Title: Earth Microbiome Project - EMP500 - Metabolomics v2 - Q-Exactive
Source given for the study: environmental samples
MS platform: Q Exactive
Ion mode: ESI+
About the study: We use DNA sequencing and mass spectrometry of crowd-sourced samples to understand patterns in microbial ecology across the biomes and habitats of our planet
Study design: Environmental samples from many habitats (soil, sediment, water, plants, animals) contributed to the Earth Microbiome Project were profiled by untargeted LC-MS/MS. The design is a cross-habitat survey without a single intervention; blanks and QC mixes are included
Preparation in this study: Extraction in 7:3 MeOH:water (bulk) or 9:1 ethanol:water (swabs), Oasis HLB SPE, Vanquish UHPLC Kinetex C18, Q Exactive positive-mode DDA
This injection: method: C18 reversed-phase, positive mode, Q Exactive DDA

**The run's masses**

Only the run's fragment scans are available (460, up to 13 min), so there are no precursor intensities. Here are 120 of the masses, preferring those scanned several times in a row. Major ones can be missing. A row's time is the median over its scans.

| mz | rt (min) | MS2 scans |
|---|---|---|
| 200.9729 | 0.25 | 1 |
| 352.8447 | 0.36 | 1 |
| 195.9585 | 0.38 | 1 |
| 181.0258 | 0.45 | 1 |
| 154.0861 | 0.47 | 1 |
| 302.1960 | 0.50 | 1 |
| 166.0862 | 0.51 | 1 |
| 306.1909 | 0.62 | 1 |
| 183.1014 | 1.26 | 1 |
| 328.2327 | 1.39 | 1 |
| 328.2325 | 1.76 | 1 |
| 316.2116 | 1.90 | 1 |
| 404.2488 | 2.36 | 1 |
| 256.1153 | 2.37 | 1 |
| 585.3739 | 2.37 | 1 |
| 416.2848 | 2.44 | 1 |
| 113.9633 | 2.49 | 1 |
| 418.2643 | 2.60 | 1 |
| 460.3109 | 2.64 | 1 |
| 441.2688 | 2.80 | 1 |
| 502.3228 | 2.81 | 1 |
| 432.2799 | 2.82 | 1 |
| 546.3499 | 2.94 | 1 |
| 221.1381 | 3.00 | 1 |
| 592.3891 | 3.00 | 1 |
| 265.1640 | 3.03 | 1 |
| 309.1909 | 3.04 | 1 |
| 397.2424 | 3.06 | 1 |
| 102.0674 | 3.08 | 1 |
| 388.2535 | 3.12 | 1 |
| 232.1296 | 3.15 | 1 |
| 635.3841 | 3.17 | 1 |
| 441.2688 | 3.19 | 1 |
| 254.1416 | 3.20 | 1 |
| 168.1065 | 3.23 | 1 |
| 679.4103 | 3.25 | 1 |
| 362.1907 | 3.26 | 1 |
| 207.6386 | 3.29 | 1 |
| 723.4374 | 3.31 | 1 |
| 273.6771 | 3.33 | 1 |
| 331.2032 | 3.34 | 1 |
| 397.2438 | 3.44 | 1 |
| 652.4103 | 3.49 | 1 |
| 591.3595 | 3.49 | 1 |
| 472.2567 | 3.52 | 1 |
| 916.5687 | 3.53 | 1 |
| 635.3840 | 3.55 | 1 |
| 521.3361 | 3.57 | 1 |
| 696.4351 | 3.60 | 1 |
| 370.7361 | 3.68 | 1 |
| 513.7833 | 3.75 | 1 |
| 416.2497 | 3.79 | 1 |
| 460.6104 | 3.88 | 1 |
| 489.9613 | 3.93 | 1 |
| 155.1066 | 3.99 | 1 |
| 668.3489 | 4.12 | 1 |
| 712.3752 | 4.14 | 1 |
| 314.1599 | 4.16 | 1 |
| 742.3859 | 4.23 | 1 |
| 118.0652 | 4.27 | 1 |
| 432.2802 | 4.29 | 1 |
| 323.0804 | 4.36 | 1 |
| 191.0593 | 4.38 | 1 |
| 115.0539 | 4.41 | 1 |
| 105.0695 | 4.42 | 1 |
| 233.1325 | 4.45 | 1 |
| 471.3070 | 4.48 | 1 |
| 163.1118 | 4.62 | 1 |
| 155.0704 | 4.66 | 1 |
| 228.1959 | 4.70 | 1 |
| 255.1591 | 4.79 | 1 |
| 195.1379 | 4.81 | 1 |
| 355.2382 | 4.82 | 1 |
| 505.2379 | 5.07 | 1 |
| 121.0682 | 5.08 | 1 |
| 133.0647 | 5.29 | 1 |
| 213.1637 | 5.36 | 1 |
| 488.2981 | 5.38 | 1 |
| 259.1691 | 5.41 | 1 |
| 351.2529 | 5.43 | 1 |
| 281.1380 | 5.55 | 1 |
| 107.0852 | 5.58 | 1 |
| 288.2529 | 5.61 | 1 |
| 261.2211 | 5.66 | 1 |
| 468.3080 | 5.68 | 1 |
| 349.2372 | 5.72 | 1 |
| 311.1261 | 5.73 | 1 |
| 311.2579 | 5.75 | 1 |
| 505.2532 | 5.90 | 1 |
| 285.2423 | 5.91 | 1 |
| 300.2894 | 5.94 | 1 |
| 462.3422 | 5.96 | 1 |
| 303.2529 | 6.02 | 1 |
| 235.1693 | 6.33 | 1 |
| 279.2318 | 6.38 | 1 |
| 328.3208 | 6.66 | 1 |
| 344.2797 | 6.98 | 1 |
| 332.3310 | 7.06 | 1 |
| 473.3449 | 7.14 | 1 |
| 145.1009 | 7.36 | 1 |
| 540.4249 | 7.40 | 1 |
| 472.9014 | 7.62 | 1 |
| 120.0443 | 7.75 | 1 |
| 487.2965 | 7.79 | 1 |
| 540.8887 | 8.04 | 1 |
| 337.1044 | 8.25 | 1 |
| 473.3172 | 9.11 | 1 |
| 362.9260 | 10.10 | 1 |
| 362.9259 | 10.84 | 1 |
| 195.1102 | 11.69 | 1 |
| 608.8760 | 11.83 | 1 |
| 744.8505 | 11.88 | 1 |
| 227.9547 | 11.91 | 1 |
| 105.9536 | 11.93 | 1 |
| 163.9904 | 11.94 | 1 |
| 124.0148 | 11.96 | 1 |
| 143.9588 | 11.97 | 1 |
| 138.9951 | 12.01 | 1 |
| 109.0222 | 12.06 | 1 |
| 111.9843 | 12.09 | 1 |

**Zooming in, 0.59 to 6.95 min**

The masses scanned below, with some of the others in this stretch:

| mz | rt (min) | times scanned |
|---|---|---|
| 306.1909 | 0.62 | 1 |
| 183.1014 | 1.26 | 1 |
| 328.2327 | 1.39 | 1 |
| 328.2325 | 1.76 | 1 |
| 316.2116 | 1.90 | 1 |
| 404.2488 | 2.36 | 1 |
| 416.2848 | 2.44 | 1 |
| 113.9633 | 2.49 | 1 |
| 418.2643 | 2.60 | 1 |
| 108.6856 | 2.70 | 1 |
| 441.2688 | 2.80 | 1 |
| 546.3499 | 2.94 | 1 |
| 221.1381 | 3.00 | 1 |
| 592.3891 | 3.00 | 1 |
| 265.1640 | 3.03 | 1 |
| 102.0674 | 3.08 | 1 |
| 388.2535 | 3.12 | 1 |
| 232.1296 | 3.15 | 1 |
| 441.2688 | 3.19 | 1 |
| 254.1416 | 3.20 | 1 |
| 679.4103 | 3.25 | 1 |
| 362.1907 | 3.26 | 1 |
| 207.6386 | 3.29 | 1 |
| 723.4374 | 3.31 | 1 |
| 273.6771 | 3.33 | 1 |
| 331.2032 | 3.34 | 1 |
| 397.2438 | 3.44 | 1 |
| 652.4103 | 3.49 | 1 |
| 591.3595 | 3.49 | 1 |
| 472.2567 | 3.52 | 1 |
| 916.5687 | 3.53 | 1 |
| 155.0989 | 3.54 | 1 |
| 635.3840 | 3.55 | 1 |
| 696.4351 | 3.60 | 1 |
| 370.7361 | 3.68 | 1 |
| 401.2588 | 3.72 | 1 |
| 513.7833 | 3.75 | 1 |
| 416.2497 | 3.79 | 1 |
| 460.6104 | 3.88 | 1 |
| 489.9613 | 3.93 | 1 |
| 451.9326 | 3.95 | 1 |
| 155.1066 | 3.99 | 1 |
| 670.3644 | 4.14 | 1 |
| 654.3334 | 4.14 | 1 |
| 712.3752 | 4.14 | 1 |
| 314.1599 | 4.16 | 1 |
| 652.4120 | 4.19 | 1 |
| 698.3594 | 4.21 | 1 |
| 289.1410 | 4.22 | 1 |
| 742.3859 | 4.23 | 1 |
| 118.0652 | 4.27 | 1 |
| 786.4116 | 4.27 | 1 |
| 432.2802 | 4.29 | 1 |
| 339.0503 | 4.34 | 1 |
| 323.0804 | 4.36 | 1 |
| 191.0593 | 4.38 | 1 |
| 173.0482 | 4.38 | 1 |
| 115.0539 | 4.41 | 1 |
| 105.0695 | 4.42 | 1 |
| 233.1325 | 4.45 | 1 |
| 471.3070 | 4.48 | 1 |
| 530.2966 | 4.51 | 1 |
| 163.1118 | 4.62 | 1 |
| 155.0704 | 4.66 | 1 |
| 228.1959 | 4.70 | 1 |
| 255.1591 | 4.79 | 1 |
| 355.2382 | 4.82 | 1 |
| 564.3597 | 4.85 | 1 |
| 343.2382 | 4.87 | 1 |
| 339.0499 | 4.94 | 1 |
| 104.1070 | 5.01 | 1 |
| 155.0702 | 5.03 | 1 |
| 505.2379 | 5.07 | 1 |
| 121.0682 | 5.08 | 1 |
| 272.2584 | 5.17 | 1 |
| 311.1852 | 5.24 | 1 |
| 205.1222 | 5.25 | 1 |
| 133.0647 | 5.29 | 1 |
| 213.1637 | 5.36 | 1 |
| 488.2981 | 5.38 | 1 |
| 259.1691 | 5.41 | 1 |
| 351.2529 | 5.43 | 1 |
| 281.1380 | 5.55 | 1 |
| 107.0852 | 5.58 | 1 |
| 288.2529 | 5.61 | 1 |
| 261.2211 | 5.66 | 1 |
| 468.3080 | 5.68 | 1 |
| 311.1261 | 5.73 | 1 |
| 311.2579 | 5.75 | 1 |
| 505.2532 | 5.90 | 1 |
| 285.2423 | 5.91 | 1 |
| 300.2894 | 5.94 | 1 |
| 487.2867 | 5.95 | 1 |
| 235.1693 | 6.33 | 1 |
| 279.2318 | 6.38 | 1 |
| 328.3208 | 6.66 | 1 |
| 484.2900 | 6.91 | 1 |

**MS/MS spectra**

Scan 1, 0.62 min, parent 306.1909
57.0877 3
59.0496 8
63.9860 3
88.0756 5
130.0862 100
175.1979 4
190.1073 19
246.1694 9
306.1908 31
Best ion formula, uncertain: C14H28NO6+. Another ion of the same compound would help confirm this.
Assigned peaks: m/z 306.1908 C14H28NO6+ precursor | m/z 246.1694 C12H24NO4+ loss of C2H4O2 | m/z 190.1073 C8H16NO4+ | m/z 130.0862 C6H12NO2+ | m/z 88.0756 C4H10NO+ | m/z 59.0496 C3H7O+

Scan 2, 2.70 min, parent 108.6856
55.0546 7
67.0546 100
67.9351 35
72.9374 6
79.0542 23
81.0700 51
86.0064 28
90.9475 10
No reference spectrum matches. No formula scored well.

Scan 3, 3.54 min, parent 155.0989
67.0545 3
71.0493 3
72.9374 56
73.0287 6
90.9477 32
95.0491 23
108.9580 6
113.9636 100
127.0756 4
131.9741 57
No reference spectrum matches. No formula scored well.

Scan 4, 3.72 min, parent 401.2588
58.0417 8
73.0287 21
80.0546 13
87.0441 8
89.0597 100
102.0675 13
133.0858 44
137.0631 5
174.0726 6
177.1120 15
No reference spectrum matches. No formula scored well. Fragments with one fitting formula: 133.0858 C6H13O3+, 89.0597 C4H9O2+, 87.0441 C4H7O2+, 73.0287 C3H5O2+.

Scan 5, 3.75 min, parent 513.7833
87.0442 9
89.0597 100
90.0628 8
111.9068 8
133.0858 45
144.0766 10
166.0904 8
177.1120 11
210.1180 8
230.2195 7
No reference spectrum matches. No formula scored well. Fragments with one fitting formula: 144.0766 C5H10N3O2+, 133.0858 C6H13O3+, 89.0597 C4H9O2+, 87.0442 C4H7O2+.

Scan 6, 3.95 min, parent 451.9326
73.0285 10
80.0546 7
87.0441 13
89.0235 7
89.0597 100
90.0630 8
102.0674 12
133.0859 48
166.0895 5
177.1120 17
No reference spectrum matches. No formula scored well. Fragments with one fitting formula: 133.0859 C6H13O3+, 89.0597 C4H9O2+, 89.0235 C3H5O3+, 87.0441 C4H7O2+, 73.0285 C3H5O2+.

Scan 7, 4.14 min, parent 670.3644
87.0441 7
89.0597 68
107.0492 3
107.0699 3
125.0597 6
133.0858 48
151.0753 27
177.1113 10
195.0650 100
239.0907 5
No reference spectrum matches. No formula scored well. Fragments with one fitting formula: 133.0858 C6H13O3+, 125.0597 C7H9O2+, 89.0597 C4H9O2+, 87.0441 C4H7O2+.

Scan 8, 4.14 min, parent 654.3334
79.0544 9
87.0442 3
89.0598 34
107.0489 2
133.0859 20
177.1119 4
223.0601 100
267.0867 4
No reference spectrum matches. No formula scored well. Fragments with one fitting formula: 133.0859 C6H13O3+, 89.0598 C4H9O2+, 79.0544 C6H7+.

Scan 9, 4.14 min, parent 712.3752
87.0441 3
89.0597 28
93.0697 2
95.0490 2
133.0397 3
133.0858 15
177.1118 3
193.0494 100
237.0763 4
C32H58NO16+; most likely C32H54O16 as [M+NH4]+. No structure assigned.
Assigned peaks: m/z 237.0763 C12H13O5+ | m/z 193.0494 C10H9O4+ | m/z 133.0858 C6H13O3+ | m/z 89.0597 C4H9O2+

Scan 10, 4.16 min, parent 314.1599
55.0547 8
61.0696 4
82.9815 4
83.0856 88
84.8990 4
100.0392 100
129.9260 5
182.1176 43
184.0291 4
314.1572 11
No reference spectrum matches. Candidate ion formulas, none certain: C15H24NO6+, score 0.76. Assuming C15H24NO6+: assigned ions: 182.1176 C10H16NO2+, 100.0392 C4H6NO2+, 83.0856 C6H11+, 55.0547 C4H7+. Losses from the precursor: C5H8O4 to 182.1176.

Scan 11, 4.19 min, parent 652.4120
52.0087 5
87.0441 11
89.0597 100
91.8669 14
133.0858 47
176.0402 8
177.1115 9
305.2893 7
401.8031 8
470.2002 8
[M+NH4]+ of C28H58O15, probably HO-PEG14-OH, OCCOCCOCCOCCOCCOCCOCCOCCOCCOCCOCCOCCOCCOCCO. Class: Organooxygen compounds.
Structure candidates for C28H58O15 [M+NH4]+, most likely first: HO-PEG14-OH, OCCOCCOCCOCCOCCOCCOCCOCCOCCOCCOCCOCCOCCOCCO (83%) | not listed (17%)
Assigned peaks: m/z 177.1115 C8H17O4+ (*CCOCCOCCOCCO) | m/z 133.0858 C6H13O3+ (*CCOCCOCCO) | m/z 89.0597 C4H9O2+ (*CCOCCO) | m/z 87.0441 C4H7O2+

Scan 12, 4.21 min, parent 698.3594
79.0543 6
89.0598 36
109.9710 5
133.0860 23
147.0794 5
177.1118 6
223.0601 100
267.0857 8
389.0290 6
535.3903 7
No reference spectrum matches. No formula scored well. Fragments with one fitting formula: 133.0860 C6H13O3+, 89.0598 C4H9O2+, 79.0543 C6H7+.

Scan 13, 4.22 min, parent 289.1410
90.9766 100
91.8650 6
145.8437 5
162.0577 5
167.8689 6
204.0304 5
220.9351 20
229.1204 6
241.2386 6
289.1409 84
Best ion formula, uncertain: C15H22NaO4+. This scan alone may not settle the call. Some main peaks are unassigned, so the spectrum may be mixed.

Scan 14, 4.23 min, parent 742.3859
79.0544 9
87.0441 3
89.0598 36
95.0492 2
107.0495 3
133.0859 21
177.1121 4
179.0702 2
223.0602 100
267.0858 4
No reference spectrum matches. No formula scored well. Fragments with one fitting formula: 133.0859 C6H13O3+, 89.0598 C4H9O2+, 79.0544 C6H7+.

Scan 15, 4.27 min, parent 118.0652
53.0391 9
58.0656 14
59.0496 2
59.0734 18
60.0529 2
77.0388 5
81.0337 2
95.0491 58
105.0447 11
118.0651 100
Best ion formula, uncertain: C8H8N+.

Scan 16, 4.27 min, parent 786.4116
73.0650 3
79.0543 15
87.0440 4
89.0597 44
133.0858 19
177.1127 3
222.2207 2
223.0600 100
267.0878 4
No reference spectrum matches. No formula scored well. Fragments with one fitting formula: 133.0858 C6H13O3+, 89.0597 C4H9O2+, 79.0543 C6H7+.

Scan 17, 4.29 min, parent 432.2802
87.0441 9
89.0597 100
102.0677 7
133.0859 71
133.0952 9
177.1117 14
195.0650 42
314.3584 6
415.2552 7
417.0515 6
[M+NH4]+ of C18H38O10, probably Nonaethylene glycol, OCCOCCOCCOCCOCCOCCOCCOCCOCCO. Class: Organooxygen compounds.
Structure candidates for C18H38O10 [M+NH4]+, most likely first: Nonaethylene glycol, OCCOCCOCCOCCOCCOCCOCCOCCOCCO (84%) | not listed (16%)
Assigned peaks: m/z 415.2552 C18H39O10+ loss of NH3 | m/z 195.0650 C10H11O4+ | m/z 177.1117 C8H17O4+ (*CCOCCOCCOCCO) | m/z 133.0859 C6H13O3+ (*CCOCCOCCO) | m/z 89.0597 C4H9O2+ (*CCOCCO) | m/z 87.0441 C4H7O2+

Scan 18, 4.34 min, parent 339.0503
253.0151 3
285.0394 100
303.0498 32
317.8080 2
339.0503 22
Best ion formula, uncertain: C18H11O7+. Possibly formed in the source.
Assigned peaks: m/z 339.0503 C18H11O7+ precursor | m/z 285.0394 C15H9O6+ loss of C3H2O

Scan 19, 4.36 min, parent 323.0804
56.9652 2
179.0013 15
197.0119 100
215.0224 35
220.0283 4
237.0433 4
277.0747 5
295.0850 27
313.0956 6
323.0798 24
Likely metal adduct ion.

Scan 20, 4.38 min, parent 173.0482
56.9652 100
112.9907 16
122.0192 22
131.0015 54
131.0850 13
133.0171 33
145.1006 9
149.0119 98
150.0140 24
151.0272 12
Reads as calcium adduct ion (CaC6H13O3+).

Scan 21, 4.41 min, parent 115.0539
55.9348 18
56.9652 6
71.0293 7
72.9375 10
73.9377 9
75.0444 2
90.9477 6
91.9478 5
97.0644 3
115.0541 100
Likely inorganic or metal-containing ion. This scan alone may not settle the call.

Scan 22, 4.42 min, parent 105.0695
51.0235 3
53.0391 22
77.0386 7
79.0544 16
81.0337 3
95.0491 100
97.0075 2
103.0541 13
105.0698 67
Composition C8H9+; not identified further. This scan alone may not settle the call.

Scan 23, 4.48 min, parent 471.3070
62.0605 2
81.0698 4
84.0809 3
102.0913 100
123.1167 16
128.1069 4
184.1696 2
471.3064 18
Best ion formula, uncertain: C24H43N2O7+.
Assigned peaks: m/z 471.3064 C24H43N2O7+ precursor | m/z 123.1167 C9H15+ | m/z 102.0913 C5H12NO+ | m/z 81.0698 C6H9+

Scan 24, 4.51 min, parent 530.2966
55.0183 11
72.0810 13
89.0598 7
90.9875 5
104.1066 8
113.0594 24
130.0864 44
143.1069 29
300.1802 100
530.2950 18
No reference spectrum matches. Candidate ion formulas, none certain: C26H44NO10+, score 0.72; C27H48NO5S2+, score 0.16. Assuming C26H44NO10+: assigned ions: 300.1802 C15H26NO5+, 143.1069 C8H15O2+, 113.0594 C6H9O2+, 89.0598 C4H9O2+, 55.0183 C3H3O+.

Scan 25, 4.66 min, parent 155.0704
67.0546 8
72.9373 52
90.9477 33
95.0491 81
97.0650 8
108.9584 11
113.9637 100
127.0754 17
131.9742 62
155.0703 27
Composition C8H11O3+; not identified further. Some main peaks are unassigned, so the spectrum may be mixed.

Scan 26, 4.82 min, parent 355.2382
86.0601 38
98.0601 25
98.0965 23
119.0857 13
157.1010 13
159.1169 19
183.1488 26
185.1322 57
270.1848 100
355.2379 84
Best ion formula, uncertain: C22H31N2O2+.
Assigned peaks: m/z 355.2379 C22H31N2O2+ precursor | m/z 270.1848 C18H24NO+ loss of C4H7NO | m/z 185.1322 C14H17+ | m/z 183.1488 C10H19N2O+ | m/z 159.1169 C12H15+ | m/z 157.1010 C12H13+ | m/z 119.0857 C9H11+ | m/z 98.0965 C6H12N+ | m/z 98.0601 C5H8NO+ | m/z 86.0601 C4H8NO+

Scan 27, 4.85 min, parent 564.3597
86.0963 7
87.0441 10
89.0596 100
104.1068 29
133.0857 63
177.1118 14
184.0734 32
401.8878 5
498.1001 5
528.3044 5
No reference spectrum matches. No formula scored well. Fragments with one fitting formula: 133.0857 C6H13O3+, 104.1068 C5H14NO+, 89.0596 C4H9O2+, 87.0441 C4H7O2+, 86.0963 C5H12N+.

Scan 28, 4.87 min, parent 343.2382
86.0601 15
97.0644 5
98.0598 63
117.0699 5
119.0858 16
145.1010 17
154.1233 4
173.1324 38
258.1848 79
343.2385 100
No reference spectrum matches. Candidate ion formulas, none certain: C21H31N2O2+, score 0.88. If right, neutral C21H30N2O2, [M+H]+. Assuming C21H31N2O2+: peaks explained: 258.1848 C17H24NO+, 173.1324 C13H17+, 154.1233 C9H16NO+, 145.1010 C11H13+, 119.0858 C9H11+, 117.0699 C9H9+, 98.0598 C5H8NO+, 97.0644 C6H9O+, 86.0601 C4H8NO+.

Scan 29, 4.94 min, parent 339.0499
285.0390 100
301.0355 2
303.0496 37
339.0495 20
Best ion formula, uncertain: C18H11O7+.
Assigned peaks: m/z 339.0495 C18H11O7+ precursor | m/z 285.0390 C15H9O6+ loss of C3H2O

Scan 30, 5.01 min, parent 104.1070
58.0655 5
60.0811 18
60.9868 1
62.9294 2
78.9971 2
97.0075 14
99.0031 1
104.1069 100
[M]+ of C5H14NO; probably Choline, C[N+](C)(C)CCO or a near isomer. Class: Organonitrogen compounds.
Structure candidates for C5H14NO [M]+, most likely first: Choline, C[N+](C)(C)CCO (50%) | not listed (50%)
Assigned peaks: m/z 104.1069 C5H14NO+ precursor | m/z 60.0811 C3H10N+ loss of C2H4O | m/z 58.0655 C3H8N+ loss of C2H6O

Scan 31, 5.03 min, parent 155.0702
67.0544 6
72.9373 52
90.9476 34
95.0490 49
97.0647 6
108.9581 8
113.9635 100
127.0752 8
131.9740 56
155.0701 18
Composition C8H11O3+; not identified further. Some main peaks are unassigned, so the spectrum may be mixed.

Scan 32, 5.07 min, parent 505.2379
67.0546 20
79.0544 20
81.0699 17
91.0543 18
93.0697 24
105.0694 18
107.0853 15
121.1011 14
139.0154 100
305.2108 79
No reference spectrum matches. No formula scored well. Fragments with one fitting formula: 121.1011 C9H13+, 107.0853 C8H11+, 105.0694 C8H9+, 93.0697 C7H9+, 91.0543 C7H7+, 81.0699 C6H9+, 79.0544 C6H7+, 67.0546 C5H7+.

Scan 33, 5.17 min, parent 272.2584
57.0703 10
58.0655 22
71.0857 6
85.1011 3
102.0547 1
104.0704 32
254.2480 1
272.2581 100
[M+H]+ of C16H33NO2; probably 2-(Dodecyldimethylammonio)acetate, CCCCCCCCCCCC[N+](C)(C)CC(=O)[O-] or a near isomer. Class: Carboxylic acids and derivatives.
Assigned peaks: m/z 272.2581 C16H34NO2+ precursor | m/z 254.2480 C16H32NO+ loss of H2O | m/z 104.0704 C4H10NO2+ | m/z 85.1011 C6H13+ | m/z 71.0857 C5H11+ | m/z 58.0655 C3H8N+ | m/z 57.0703 C4H9+

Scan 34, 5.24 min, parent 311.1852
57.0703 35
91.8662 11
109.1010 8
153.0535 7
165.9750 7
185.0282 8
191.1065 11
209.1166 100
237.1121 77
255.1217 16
C17H27O5+; most likely C17H26O5 as [M+H]+. No structure assigned.
Assigned peaks: m/z 255.1217 C13H19O5+ loss of C4H8 | m/z 237.1121 C13H17O4+ loss of C4H10O | m/z 209.1166 C12H17O3+ | m/z 191.1065 C12H15O2+ | m/z 153.0535 C8H9O3+ | m/z 109.1010 C8H13+ | m/z 57.0703 C4H9+

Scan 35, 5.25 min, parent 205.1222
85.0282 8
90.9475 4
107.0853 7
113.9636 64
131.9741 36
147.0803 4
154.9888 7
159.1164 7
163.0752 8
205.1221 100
Composition C13H17O2+; not identified further.

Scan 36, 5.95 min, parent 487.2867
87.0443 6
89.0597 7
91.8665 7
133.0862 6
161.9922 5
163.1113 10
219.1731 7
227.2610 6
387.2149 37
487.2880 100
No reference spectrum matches. No formula scored well. Fragments with one fitting formula: 133.0862 C6H13O3+, 89.0597 C4H9O2+, 87.0443 C4H7O2+.

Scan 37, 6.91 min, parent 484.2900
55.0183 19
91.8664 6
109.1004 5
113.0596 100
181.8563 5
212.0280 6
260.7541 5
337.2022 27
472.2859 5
Best ion formula, uncertain: C25H42NO8+.
Structure candidates, most likely first: CC(=CC(=O)OC1C(C)CC2OC1(O)C(O)C1CCC(O1)C(C)(C)C=CC(C)C2=O)C(C)O as [M+NH4]+ (10%) | 12-ketomethymycin N-oxide, CC(=O)C1OC(=O)C(C)C(OC2OC(C)CC([N+](C)(C)[O-])C2O)C(C)CC(C)C(=O)C=CC1C as [M+H]+ (4%) | not listed (86%)
Assigned peaks: m/z 337.2022 C19H29O5+ | m/z 113.0596 C6H9O2+ | m/z 109.1004 C8H13+ | m/z 55.0183 C3H3O+

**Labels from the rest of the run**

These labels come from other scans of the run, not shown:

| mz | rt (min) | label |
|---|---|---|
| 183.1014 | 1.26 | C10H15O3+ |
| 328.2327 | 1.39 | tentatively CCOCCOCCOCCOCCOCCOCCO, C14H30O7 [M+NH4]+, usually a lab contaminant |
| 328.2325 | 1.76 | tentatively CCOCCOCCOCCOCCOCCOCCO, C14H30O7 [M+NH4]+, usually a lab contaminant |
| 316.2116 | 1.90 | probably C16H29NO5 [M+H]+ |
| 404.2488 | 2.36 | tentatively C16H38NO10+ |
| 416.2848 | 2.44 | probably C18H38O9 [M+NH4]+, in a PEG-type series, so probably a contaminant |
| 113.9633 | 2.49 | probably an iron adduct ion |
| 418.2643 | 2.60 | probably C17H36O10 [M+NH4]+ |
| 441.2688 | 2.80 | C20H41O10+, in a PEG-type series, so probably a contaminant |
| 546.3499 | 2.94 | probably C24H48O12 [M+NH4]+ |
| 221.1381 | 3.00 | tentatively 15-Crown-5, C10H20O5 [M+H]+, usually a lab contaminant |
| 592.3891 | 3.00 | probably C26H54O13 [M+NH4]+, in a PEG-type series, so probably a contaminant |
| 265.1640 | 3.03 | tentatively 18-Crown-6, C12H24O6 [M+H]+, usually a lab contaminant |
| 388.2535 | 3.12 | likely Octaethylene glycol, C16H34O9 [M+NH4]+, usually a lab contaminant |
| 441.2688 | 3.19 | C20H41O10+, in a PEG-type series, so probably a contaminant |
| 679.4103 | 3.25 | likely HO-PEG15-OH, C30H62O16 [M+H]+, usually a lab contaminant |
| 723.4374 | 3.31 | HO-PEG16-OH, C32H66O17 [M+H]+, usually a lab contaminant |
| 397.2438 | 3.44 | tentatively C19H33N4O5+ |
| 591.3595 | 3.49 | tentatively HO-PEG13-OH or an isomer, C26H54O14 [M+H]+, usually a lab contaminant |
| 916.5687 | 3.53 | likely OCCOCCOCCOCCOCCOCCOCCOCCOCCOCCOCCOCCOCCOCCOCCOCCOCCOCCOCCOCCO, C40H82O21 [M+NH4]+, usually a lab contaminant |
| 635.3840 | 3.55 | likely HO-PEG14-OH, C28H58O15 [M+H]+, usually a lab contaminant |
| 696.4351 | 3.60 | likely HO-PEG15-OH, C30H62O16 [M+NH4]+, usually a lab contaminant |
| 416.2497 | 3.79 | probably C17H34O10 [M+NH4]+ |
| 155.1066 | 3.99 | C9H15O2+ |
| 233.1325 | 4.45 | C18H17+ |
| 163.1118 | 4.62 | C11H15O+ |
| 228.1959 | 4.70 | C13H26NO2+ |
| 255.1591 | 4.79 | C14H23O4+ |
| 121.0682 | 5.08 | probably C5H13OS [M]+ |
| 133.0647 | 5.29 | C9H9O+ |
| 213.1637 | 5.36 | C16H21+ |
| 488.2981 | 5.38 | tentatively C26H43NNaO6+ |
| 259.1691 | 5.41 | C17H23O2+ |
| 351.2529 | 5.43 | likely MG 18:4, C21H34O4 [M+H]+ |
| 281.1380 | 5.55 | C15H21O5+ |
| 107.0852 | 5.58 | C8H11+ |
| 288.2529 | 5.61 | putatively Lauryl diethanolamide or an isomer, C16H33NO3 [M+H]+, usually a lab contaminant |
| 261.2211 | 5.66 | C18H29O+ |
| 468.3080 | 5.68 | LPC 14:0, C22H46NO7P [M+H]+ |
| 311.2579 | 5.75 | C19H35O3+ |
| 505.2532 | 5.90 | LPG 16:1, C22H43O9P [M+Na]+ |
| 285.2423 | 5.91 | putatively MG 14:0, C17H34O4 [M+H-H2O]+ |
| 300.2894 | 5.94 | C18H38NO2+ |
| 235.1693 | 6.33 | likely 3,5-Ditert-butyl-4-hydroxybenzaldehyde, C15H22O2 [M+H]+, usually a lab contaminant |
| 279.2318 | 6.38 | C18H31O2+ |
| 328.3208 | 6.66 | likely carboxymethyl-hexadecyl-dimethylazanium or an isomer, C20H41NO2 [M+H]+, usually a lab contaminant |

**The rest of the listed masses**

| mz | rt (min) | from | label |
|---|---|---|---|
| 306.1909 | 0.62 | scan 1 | tentatively C14H28NO6+ |
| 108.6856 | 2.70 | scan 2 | no label |
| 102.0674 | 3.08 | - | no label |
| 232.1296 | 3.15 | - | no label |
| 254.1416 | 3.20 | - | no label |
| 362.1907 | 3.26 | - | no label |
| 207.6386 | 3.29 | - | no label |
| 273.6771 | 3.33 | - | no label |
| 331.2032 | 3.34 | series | likely an ethoxylated polymer, one of a series 44.026 Da apart in neutral mass |
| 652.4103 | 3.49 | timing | probably [M+NH4]+ of the molecule that gives 635.3840 (likely HO-PEG14-OH), usually a lab contaminant |
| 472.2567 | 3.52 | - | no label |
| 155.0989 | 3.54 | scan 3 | no label |
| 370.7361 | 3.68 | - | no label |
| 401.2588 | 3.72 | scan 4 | no label |
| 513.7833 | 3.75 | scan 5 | no label |
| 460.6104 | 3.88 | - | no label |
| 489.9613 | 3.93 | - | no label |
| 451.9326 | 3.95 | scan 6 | no label |
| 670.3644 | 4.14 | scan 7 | no label |
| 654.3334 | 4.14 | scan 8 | no label |
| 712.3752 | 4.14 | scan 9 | probably C32H54O16 [M+NH4]+ |
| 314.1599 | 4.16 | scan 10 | no label |
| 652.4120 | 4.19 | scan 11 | likely HO-PEG14-OH, C28H58O15 [M+NH4]+, usually a lab contaminant |
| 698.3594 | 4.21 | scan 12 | no label |
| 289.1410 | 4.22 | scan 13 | tentatively C15H22NaO4+ (the spectrum may be mixed) |
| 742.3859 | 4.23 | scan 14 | no label |
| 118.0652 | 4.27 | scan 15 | tentatively C8H8N+ |
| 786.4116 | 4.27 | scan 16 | no label |
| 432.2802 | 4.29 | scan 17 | likely Nonaethylene glycol, C18H38O10 [M+NH4]+, usually a lab contaminant |
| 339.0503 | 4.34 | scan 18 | tentatively C18H11O7+ |
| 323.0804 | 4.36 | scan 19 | probably a metal adduct ion |
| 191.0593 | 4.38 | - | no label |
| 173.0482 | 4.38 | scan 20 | probably a calcium adduct ion |
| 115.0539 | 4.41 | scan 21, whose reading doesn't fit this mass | no label |
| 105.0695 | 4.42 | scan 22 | probably C8H9+ |
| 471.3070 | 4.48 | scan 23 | tentatively C24H43N2O7+ |
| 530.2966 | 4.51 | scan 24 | no label |
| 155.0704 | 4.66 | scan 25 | probably C8H11O3+ (the spectrum may be mixed) |
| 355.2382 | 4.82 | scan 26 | tentatively C22H31N2O2+ |
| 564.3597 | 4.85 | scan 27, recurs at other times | no label (perhaps background, or a peak's tail) |
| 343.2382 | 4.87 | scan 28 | no label |
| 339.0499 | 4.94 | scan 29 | tentatively C18H11O7+ |
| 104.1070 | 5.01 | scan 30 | likely Choline or an isomer, C5H14NO [M]+ |
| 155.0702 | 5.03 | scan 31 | probably C8H11O3+ (the spectrum may be mixed) |
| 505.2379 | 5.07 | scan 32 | no label |
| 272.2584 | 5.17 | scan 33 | likely 2-(Dodecyldimethylammonio)acetate or an isomer, C16H33NO2 [M+H]+, usually a lab contaminant |
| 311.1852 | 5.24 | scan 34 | probably C17H26O5 [M+H]+ |
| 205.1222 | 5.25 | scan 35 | probably C13H17O2+ |
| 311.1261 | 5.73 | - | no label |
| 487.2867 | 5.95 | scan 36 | no label |
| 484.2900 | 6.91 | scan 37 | tentatively C25H42NO8+ |

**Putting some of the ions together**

- At 3.55 min, 2 masses probably come from one molecule, likely HO-PEG14-OH (C28H58O15), usually a lab contaminant: 635.3840 [M+H]+ and 652.4103 [M+NH4]+.